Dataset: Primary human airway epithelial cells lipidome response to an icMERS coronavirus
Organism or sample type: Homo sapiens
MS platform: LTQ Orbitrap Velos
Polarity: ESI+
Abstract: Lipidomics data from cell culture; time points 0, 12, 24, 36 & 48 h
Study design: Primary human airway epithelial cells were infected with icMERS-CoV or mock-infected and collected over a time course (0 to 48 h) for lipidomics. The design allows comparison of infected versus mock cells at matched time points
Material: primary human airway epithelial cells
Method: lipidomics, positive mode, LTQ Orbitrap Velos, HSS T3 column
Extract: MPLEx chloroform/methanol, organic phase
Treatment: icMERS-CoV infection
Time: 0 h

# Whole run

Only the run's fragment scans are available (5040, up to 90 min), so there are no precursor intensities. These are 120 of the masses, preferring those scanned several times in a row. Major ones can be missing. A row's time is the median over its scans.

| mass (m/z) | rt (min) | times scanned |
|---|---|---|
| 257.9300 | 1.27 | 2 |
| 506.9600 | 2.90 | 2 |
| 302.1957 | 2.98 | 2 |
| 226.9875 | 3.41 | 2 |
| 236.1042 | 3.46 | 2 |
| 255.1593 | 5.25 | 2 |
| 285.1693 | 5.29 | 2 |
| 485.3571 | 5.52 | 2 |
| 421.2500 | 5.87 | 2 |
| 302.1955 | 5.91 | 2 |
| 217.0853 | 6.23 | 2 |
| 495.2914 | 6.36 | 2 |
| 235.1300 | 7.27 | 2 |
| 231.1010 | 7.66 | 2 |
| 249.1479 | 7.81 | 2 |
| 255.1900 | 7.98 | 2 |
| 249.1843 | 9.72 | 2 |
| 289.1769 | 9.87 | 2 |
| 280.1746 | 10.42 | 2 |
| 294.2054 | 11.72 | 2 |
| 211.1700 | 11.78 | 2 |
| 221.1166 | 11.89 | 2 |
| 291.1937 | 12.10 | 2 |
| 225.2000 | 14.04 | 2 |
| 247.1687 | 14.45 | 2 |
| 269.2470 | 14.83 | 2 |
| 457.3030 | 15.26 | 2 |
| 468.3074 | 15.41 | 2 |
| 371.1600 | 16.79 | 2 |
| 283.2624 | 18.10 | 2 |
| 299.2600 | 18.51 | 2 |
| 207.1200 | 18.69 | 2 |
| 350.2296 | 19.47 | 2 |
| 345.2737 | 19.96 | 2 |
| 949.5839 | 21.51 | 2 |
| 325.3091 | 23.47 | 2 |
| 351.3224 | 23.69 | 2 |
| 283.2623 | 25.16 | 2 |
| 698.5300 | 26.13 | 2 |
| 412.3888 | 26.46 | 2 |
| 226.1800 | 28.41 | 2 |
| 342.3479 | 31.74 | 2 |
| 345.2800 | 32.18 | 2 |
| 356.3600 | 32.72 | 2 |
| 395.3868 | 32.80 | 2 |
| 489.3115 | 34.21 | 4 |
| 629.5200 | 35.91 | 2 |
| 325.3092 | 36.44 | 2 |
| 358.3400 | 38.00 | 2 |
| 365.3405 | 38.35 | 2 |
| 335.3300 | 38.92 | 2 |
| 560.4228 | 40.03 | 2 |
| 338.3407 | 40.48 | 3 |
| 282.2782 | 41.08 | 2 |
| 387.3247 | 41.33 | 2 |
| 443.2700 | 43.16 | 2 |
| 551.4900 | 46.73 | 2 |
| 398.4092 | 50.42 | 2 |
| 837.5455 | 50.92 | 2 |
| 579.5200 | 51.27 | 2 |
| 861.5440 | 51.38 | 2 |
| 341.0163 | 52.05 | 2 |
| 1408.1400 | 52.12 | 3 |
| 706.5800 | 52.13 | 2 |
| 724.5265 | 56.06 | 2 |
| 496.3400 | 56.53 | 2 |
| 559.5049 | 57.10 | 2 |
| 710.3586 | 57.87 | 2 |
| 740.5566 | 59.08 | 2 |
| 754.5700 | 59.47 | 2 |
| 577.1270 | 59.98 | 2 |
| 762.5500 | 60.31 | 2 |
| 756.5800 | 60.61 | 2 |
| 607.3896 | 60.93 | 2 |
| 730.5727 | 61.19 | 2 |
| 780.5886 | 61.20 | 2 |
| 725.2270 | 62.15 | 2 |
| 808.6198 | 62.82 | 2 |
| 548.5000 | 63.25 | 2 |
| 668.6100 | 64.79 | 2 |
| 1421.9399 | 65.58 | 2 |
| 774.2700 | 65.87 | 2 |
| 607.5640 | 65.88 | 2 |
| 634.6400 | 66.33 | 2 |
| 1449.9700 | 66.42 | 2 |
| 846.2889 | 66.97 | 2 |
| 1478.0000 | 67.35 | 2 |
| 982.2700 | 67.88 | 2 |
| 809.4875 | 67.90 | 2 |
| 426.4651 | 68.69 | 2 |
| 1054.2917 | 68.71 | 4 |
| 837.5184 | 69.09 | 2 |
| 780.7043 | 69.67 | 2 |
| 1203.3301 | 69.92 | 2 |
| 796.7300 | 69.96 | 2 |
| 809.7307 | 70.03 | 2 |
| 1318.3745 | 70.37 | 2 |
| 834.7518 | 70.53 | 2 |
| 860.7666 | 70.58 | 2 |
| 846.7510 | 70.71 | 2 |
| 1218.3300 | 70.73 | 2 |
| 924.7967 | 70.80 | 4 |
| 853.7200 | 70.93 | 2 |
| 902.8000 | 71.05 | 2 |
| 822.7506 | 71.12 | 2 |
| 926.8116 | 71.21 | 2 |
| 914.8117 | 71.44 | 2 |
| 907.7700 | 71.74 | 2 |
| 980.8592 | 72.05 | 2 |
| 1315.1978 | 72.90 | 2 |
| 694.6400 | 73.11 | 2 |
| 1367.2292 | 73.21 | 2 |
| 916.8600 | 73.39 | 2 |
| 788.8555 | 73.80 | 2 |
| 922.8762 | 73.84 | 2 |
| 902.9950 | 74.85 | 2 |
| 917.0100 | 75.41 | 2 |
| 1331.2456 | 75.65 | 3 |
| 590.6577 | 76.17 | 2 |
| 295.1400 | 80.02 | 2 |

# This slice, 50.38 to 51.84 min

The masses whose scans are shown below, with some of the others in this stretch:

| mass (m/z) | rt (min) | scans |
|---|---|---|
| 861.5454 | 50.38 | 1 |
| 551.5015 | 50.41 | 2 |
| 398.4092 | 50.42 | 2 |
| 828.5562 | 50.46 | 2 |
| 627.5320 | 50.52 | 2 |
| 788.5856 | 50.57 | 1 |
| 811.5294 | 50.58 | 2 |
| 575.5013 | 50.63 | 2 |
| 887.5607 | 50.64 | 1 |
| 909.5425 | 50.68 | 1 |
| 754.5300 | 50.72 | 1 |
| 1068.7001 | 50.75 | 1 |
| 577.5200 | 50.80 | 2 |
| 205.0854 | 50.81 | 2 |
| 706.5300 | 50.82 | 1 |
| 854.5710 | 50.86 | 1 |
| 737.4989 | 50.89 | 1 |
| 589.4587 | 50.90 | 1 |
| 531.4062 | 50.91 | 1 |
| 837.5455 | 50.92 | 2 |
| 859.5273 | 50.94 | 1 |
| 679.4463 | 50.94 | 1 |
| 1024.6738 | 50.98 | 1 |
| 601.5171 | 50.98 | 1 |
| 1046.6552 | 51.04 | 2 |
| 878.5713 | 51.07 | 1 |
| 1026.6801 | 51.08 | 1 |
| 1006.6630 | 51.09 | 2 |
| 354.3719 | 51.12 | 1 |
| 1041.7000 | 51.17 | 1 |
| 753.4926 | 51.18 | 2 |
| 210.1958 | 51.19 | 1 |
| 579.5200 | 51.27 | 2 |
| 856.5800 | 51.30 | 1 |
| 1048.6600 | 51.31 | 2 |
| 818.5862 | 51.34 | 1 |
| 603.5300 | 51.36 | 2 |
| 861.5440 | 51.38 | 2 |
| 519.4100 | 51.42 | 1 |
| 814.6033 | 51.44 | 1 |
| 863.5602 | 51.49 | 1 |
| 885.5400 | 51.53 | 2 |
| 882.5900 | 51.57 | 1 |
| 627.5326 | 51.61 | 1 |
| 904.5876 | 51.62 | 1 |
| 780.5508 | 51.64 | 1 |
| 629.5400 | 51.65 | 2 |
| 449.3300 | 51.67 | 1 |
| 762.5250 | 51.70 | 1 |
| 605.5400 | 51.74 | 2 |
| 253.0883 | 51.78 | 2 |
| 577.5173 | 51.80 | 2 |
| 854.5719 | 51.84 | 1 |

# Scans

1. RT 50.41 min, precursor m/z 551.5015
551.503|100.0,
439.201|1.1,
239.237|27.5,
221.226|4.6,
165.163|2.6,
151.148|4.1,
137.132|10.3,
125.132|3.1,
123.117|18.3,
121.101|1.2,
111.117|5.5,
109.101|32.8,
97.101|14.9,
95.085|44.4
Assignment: The ion is C35H67O4+. (p = 1.00). Likely class: Glycerolipids.
Peak formulas, by exact mass:
  95.085 = C7H11+
  97.101 = C7H13+
  109.101 = C8H13+
  111.117 = C8H15+
  123.117 = C9H15+
  125.132 = C9H17+
  137.132 = C10H17+
  151.148 = C11H19+
  165.163 = C12H21+
  221.226 = C16H29+
  239.237 = C16H31O+
  551.503 = C35H67O4+ precursor

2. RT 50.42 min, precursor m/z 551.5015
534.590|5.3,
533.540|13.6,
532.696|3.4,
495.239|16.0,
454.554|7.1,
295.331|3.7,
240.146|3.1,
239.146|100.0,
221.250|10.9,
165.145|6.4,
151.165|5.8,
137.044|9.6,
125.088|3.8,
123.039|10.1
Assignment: The ion is C35H67O4+. A better scan would help confirm this.

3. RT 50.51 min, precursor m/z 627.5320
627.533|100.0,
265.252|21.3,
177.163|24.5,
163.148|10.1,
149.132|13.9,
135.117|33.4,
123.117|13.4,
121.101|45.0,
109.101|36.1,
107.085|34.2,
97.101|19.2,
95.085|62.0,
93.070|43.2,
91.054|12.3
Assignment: C41H71O4+; most likely C41H72O5 as [M+H-H2O]+. No structure assigned. (p = 0.99). Likely class: Glycerolipids.
Peak formulas, by exact mass:
  91.054 = C7H7+
  93.070 = C7H9+
  95.085 = C7H11+
  97.101 = C7H13+
  107.085 = C8H11+
  109.101 = C8H13+
  121.101 = C9H13+
  123.117 = C9H15+
  135.117 = C10H15+
  149.132 = C11H17+
  163.148 = C12H19+
  177.163 = C13H21+
  265.252 = C18H33O+
  627.533 = C41H71O4+ precursor

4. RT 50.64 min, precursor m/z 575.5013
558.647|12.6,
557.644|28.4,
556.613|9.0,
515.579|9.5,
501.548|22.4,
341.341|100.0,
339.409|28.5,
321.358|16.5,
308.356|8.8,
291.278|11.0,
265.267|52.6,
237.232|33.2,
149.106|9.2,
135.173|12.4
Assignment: Ion formula probably C37H67O4+.

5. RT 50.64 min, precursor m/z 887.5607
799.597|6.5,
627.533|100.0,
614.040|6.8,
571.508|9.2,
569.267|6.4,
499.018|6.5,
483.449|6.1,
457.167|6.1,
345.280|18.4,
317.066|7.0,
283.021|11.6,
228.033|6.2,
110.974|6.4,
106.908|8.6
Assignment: Likely the lipid PI 38:4 (C47H83O13P, [M+H]+). (p = 0.78).
Peak formulas, by exact mass:
  283.021 = C8H12O9P+
  317.066 = C16H13O7+
  345.280 = C23H37O2+
  571.508 = C38H67O3+
  627.533 = C41H71O4+

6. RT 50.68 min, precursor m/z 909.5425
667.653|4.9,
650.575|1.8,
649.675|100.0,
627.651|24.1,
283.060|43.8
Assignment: Appears at about the same time as scan 5, and together they fit one molecule, C47H83O13P, as [M+H]+ there and [M+Na]+ here. That would make the ion C47H83NaO13P+.

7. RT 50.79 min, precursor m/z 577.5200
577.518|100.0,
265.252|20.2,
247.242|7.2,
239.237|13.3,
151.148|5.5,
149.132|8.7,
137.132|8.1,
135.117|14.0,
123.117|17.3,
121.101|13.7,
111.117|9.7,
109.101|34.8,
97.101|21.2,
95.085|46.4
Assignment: The ion is C37H69O4+. (p = 1.00). Likely class: Glycerolipids.
Peak formulas, by exact mass:
  95.085 = C7H11+
  97.101 = C7H13+
  109.101 = C8H13+
  111.117 = C8H15+
  121.101 = C9H13+
  123.117 = C9H15+
  135.117 = C10H15+
  137.132 = C10H17+
  149.132 = C11H17+
  151.148 = C11H19+
  239.237 = C16H31O+
  247.242 = C18H31+
  265.252 = C18H33O+
  577.518 = C37H69O4+ precursor

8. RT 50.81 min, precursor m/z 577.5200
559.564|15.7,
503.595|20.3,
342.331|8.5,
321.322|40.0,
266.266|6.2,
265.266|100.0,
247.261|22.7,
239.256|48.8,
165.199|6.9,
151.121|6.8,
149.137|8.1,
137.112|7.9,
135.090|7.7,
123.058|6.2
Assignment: The ion is C37H69O4+. A better scan would help confirm this. Some main peaks are unassigned, so the spectrum may be mixed.

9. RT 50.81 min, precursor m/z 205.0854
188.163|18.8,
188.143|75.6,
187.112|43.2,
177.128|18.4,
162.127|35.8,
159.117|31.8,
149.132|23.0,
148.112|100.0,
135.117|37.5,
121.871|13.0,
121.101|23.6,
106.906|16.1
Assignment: Fragments with one fitting formula: 121.101 C9H13+. No confident formula. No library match.

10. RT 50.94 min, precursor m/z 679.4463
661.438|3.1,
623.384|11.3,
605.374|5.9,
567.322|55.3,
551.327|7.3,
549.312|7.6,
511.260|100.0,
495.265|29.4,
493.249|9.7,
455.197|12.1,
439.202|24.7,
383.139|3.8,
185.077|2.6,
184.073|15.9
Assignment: Ion formula probably C42H64O5P+. (p = 0.53).
Peak formulas, by exact mass:
  439.202 = C26H32O4P+
  455.197 = C26H32O5P+
  493.249 = C30H38O4P+ loss of C12H26O
  495.265 = C30H40O4P+ loss of C12H24O
  511.260 = C30H40O5P+ loss of C12H24
  549.312 = C34H46O4P+ loss of C8H18O
  551.327 = C34H48O4P+ loss of C8H16O
  567.322 = C34H48O5P+ loss of C8H16
  605.374 = C38H54O4P+ loss of C4H10O
  623.384 = C38H56O5P+ loss of C4H8
Structure candidates for C42H63O5P [M+H]+, most likely first:
  CC(C)(C)c1ccc(OP(=O)(Oc2ccc(C(C)(C)C)cc2C(C)(C)C)Oc2ccc(C(C)(C)CO)cc2C(C)(C)C)c(C(C)(C)C)c1 (in silico) 14%
  not listed 86%

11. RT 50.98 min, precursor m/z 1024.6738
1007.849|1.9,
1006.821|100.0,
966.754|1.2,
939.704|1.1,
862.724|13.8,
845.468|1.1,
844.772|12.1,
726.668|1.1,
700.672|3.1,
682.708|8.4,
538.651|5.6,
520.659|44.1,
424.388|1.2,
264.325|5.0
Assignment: Ion formula probably C52H98NO18+. Another ion of the same compound would help confirm this. Some main peaks are unassigned, so the spectrum may be mixed.

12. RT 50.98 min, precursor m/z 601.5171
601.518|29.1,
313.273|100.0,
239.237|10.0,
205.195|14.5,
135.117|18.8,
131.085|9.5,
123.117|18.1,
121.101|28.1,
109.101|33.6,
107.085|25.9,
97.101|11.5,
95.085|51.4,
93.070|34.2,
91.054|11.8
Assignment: Ion formula probably C39H69O4+.
Peak formulas, by exact mass:
  91.054 = C7H7+
  93.070 = C7H9+
  95.085 = C7H11+
  97.101 = C7H13+
  107.085 = C8H11+
  109.101 = C8H13+
  121.101 = C9H13+
  123.117 = C9H15+
  131.085 = C10H11+
  135.117 = C10H15+
  205.195 = C15H25+
  239.237 = C16H31O+
  313.273 = C19H37O3+
  601.518 = C39H69O4+ precursor

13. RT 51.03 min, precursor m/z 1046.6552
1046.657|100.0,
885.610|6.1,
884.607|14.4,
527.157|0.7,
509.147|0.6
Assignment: C52H97NNaO18+; most likely C52H97NO18 as [M+Na]+. No structure assigned. (p = 0.83).
Peak formulas, by exact mass:
  884.607 = C46H87NNaO13+ loss of C6H10O5
  1046.657 = C52H97NNaO18+ precursor
Structure candidates for C52H97NO18 [M+Na]+, most likely first:
  CCCCCCCCCCCCCC=CC(O)C(COC1OC(CO)C(OC2OC(CO)C(OC3OC(CO)C(O)C(O)C3O)C(O)C2O)C(O)C1O)NC(=O)CCCCCCCCCCCCCCC 11%
  iGb3Cer d18:1/16:0, CCCCCCCCCCCCCC=CC(O)C(COC1OC(CO)C(OC2OC(CO)C(O)C(OC3OC(CO)C(O)C(O)C3O)C2O)C(O)C1O)NC(=O)CCCCCCCCCCCCCCC 7%
  not listed 82%

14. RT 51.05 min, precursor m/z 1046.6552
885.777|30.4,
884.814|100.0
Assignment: Ion formula probably C52H97NNaO18+. A better scan would help confirm this.

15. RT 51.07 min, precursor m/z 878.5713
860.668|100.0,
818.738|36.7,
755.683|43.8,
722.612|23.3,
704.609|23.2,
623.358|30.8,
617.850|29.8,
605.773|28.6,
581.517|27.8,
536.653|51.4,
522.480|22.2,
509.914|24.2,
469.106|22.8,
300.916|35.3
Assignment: Ion formula probably C45H85NO13P+. Another ion of the same compound would help confirm this. Some main peaks are unassigned, so the spectrum may be mixed.

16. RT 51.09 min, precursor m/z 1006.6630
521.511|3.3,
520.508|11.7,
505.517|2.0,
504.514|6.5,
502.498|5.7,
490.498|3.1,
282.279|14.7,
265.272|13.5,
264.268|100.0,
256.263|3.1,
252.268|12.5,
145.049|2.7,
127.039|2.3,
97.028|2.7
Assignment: C52H96NO17+; most likely C52H97NO18 as [M+H-H2O]+. No structure assigned. (p = 0.97). Likely class: Sphingolipids.
Peak formulas, by exact mass:
  252.268 = C17H34N+
  264.268 = C18H34N+
  282.279 = C18H36NO+
  502.498 = C34H64NO+
  504.514 = C34H66NO+
Structure candidates for C52H97NO18 [M+H-H2O]+, most likely first:
  CCCCCCCCCCCCCC=CC(O)C(COC1OC(CO)C(OC2OC(CO)C(OC3OC(CO)C(O)C(O)C3O)C(O)C2O)C(O)C1O)NC(=O)CCCCCCCCCCCCCCC 24%
  iGb3Cer d18:1/16:0, CCCCCCCCCCCCCC=CC(O)C(COC1OC(CO)C(OC2OC(CO)C(O)C(OC3OC(CO)C(O)C(O)C3O)C2O)C(O)C1O)NC(=O)CCCCCCCCCCCCCCC 6%
  CCCCCCCCCCCCCC=CC(O)C(COC1OC(COC2OC(COC3OC(CO)C(O)C(O)C3O)C(O)C(O)C2O)C(O)C(O)C1O)NC(=O)CCCCCCCCCCCCCCC 4%
  not listed 66%

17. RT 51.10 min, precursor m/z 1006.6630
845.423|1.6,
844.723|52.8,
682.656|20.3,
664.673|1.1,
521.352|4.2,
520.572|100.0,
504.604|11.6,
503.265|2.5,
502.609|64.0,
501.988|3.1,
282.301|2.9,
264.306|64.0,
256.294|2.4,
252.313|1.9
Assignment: The ion is C52H96NO17+. A better scan would help confirm this. Some main peaks are unassigned, so the spectrum may be mixed.

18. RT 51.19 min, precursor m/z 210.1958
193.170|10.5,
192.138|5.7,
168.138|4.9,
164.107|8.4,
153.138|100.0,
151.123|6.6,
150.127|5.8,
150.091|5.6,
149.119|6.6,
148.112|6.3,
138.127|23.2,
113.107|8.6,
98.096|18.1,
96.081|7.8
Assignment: C12H24N3+; most likely C12H23N3 as [M+H]+. No structure assigned. (p = 0.85).
Peak formulas, by exact mass:
  96.081 = C6H10N+ loss of C6H14N2
  98.096 = C6H12N+ loss of C6H12N2
  113.107 = C6H13N2+ loss of C6H11N
  138.127 = C9H16N+ loss of C3H8N2
  150.127 = C10H16N+ loss of C2H8N2
  151.123 = C9H15N2+ loss of C3H9N
  153.138 = C9H17N2+ loss of C3H7N
  193.170 = C12H21N2+ loss of NH3

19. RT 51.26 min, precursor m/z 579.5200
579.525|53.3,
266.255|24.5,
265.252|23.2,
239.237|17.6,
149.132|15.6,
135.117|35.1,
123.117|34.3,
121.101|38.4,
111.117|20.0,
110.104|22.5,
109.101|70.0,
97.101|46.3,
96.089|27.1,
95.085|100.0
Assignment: Fragments with one fitting formula: 149.132 C11H17+, 135.117 C10H15+, 123.117 C9H15+, 121.101 C9H13+, 111.117 C8H15+, 109.101 C8H13+, 97.101 C7H13+, 95.085 C7H11+. No confident formula. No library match.

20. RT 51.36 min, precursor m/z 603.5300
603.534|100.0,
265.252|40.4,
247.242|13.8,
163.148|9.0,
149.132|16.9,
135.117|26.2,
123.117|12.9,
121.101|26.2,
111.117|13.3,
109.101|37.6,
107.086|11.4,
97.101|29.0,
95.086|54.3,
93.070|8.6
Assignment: C39H71O4+; most likely C39H72O5 as [M+H-H2O]+. No structure assigned. (p = 0.96). Likely class: Glycerolipids.
Peak formulas, by exact mass:
  93.070 = C7H9+
  95.086 = C7H11+
  97.101 = C7H13+
  107.086 = C8H11+
  109.101 = C8H13+
  111.117 = C8H15+
  121.101 = C9H13+
  123.117 = C9H15+
  135.117 = C10H15+
  149.132 = C11H17+
  163.148 = C12H19+
  247.242 = C18H31+
  265.252 = C18H33O+
  603.534 = C39H71O4+ precursor

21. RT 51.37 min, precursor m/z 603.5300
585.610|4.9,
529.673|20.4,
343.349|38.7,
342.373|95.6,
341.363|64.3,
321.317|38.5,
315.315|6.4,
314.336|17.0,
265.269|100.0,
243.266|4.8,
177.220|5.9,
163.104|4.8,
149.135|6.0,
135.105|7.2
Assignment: The ion is C39H71O4+. A better scan would help confirm this.

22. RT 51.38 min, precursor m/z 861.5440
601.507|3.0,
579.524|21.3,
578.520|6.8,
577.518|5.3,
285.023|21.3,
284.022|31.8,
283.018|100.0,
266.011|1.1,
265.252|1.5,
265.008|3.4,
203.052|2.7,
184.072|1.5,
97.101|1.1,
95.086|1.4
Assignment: A weak lead: PI 34:0, C43H83O13P, [M+Na]+. (p = 0.50).
Peak formulas, by exact mass:
  283.018 = C6H13NaO9P+

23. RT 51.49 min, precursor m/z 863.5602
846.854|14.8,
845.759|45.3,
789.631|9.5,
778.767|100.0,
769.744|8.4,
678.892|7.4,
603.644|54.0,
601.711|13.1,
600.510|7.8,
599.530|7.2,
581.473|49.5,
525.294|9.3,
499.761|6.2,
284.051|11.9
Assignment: The ion is C45H84O13P+. Another ion of the same compound would help confirm this. Some main peaks are unassigned, so the spectrum may be mixed.

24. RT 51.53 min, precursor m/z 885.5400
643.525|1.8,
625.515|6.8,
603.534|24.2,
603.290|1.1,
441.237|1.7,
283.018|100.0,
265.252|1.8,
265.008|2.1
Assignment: C45H83NaO13P+; most likely C45H83O13P as [M+Na]+. No structure assigned. (p = 0.94). Likely class: Glycerophospholipids.
Peak formulas, by exact mass:
  283.018 = C6H13NaO9P+

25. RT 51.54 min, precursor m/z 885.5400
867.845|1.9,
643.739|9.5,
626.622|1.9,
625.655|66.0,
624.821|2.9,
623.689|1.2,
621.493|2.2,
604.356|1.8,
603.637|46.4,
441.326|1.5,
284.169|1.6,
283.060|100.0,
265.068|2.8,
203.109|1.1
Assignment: The ion is C45H83NaO13P+. A better scan would help confirm this.

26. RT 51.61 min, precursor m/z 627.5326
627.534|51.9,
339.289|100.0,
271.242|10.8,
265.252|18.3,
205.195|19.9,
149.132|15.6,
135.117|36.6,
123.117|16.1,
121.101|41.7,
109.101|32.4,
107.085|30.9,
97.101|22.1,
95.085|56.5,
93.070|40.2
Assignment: C41H71O4+; most likely C41H72O5 as [M+H-H2O]+. No structure assigned. (p = 0.96). Likely class: Glycerolipids.
Peak formulas, by exact mass:
  93.070 = C7H9+
  95.085 = C7H11+
  97.101 = C7H13+
  107.085 = C8H11+
  109.101 = C8H13+
  121.101 = C9H13+
  123.117 = C9H15+
  135.117 = C10H15+
  149.132 = C11H17+
  205.195 = C15H25+
  265.252 = C18H33O+
  271.242 = C20H31+
  339.289 = C21H39O3+
  627.534 = C41H71O4+ precursor

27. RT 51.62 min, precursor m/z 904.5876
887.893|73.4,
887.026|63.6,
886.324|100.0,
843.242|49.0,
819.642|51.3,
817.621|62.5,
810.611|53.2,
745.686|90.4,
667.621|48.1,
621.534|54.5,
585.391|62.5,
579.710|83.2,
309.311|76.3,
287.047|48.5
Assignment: Ion formula probably C47H87NO13P+.

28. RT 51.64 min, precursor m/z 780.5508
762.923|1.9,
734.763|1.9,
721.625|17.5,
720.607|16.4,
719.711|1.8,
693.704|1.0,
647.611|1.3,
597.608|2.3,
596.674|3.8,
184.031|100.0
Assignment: A weak lead: PC 36:5, C44H78NO8P, [M+H]+. A better scan would help confirm this. (p = 0.66)

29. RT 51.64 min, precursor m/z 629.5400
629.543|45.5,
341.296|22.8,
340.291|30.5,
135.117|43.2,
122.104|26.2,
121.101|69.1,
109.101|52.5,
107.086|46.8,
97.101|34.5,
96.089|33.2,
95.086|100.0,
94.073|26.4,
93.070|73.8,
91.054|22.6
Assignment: Ion formula probably C41H71O4+.

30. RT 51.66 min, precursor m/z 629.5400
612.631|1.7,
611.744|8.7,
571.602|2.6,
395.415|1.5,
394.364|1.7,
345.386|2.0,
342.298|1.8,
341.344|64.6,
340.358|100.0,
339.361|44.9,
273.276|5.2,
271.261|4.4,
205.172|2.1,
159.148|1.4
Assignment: Ion formula probably C41H71O4+. The selected precursor is its M+2 isotope peak.

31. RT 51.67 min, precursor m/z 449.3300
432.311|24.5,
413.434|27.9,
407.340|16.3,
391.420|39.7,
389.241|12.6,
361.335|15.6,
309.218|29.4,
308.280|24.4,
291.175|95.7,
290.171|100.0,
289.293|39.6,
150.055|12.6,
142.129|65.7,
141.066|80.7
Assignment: Fragments with one fitting formula: 141.066 C6H9N2O2+. No confident formula. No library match.

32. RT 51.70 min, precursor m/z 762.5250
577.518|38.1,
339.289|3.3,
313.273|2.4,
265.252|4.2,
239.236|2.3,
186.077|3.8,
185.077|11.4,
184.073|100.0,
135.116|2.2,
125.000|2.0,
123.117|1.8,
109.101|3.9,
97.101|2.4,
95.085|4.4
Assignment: Lipid: PS 34:1 (C40H76NO10P, [M+H]+). Only the total of carbons and double bonds is known.
Peak formulas, by exact mass:
  95.085 = C7H11+
  265.252 = C18H33O+
  577.518 = C37H69O4+ loss of C3H8NO6P

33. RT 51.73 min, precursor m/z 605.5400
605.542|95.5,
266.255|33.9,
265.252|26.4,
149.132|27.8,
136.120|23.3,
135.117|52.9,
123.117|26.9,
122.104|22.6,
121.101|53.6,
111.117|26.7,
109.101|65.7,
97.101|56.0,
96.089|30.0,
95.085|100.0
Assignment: Fragments with one fitting formula: 149.132 C11H17+, 135.117 C10H15+, 123.117 C9H15+, 121.101 C9H13+, 111.117 C8H15+, 109.101 C8H13+, 97.101 C7H13+, 95.085 C7H11+. No confident formula. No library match.

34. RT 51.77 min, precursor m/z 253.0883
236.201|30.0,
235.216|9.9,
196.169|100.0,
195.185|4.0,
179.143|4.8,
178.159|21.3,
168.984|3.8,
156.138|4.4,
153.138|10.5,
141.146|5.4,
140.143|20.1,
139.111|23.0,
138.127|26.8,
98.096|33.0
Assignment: Fragments with one fitting formula: 139.111 C9H15O+. No confident formula. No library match.

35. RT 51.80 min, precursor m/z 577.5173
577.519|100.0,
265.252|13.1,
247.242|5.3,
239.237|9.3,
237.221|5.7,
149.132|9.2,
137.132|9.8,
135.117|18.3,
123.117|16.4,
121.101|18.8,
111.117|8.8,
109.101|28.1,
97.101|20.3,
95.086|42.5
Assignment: The ion is C37H69O4+. (p = 1.00). Likely class: Glycerolipids.
Peak formulas, by exact mass:
  95.086 = C7H11+
  97.101 = C7H13+
  109.101 = C8H13+
  111.117 = C8H15+
  121.101 = C9H13+
  123.117 = C9H15+
  135.117 = C10H15+
  137.132 = C10H17+
  149.132 = C11H17+
  237.221 = C16H29O+
  239.237 = C16H31O+
  247.242 = C18H31+
  265.252 = C18H33O+
  577.519 = C37H69O4+ precursor

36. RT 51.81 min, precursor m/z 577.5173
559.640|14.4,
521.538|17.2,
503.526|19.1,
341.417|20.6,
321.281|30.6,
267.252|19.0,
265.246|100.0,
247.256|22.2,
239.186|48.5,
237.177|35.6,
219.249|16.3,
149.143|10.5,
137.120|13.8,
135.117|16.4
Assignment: Ion formula probably C37H69O4+.

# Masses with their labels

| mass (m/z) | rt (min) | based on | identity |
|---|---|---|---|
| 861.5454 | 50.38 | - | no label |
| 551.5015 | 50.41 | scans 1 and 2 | C35H67O4+ |
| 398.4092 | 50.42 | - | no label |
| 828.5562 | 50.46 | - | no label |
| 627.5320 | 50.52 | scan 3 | probably C41H72O5 [M+H-H2O]+ |
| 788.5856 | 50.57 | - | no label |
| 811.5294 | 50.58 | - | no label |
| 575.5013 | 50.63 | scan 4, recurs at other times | tentatively C37H67O4+ (perhaps background, or a peak's tail) |
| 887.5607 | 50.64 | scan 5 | likely PI 38:4, C47H83O13P [M+H]+ |
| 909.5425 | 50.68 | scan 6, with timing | probably [M+Na]+ of the molecule that gives 887.5607 (likely PI 38:4) |
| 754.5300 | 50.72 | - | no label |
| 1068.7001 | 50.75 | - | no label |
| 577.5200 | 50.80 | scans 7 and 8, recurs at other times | C37H69O4+ (perhaps background, or a peak's tail) |
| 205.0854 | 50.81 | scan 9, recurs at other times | no label (perhaps background, or a peak's tail) |
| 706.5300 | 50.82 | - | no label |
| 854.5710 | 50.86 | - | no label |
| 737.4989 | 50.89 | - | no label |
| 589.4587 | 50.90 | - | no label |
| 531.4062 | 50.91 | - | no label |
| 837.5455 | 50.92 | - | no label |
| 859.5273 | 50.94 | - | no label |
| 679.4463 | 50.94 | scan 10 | tentatively C42H64O5P+ |
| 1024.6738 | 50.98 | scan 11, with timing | probably [M+H]+ of the molecule that gives 1046.6552 (C52H97NO18) |
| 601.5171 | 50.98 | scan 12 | tentatively C39H69O4+ |
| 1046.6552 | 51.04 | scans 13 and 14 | probably C52H97NO18 [M+Na]+ |
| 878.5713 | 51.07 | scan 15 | tentatively C45H85NO13P+ (the spectrum may be mixed) |
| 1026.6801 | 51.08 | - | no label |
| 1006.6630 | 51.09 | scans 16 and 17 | probably C52H97NO18 [M+H-H2O]+ |
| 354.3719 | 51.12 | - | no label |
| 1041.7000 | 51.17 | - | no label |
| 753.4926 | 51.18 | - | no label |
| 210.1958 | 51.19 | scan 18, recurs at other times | probably C12H23N3 [M+H]+ (perhaps background, or a peak's tail) |
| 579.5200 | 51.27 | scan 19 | no label |
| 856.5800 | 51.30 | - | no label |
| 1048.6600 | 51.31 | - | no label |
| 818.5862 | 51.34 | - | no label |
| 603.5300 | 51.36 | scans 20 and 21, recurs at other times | probably C39H72O5 [M+H-H2O]+ (perhaps background, or a peak's tail) |
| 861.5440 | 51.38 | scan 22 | tentatively PI 34:0, C43H83O13P [M+Na]+ |
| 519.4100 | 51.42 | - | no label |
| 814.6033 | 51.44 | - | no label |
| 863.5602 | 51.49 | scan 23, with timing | probably [M+H]+ of the molecule that gives 885.5400 (C45H83O13P) |
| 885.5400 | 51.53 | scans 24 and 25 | probably C45H83O13P [M+Na]+ |
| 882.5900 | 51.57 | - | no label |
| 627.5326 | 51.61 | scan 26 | probably C41H72O5 [M+H-H2O]+ |
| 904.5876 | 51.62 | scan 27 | tentatively C47H87NO13P+ |
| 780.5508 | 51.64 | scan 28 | tentatively PC 36:5, C44H78NO8P [M+H]+ |
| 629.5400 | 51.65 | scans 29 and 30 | perhaps an isotope peak of C41H71O4+ |
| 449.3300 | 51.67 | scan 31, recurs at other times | no label (perhaps background, or a peak's tail) |
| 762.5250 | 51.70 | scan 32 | PS 34:1, C40H76NO10P [M+H]+ |
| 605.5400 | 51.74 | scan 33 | no label |
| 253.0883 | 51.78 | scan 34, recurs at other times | no label (perhaps background, or a peak's tail) |
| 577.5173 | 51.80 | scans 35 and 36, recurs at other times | C37H69O4+ (perhaps background, or a peak's tail) |
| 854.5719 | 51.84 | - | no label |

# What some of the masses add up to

- At 50.64 min, 2 masses probably come from one molecule, likely PI 38:4 (C47H83O13P): 887.5607 [M+H]+ and 909.5425 [M+Na]+.
- At 51.04 min, 2 masses probably come from one molecule, C52H97NO18: 1046.6552 [M+Na]+ and 1024.6738 [M+H]+.
- At 51.53 min, 2 masses probably come from one molecule, C45H83O13P: 885.5400 [M+Na]+ and 863.5602 [M+H]+.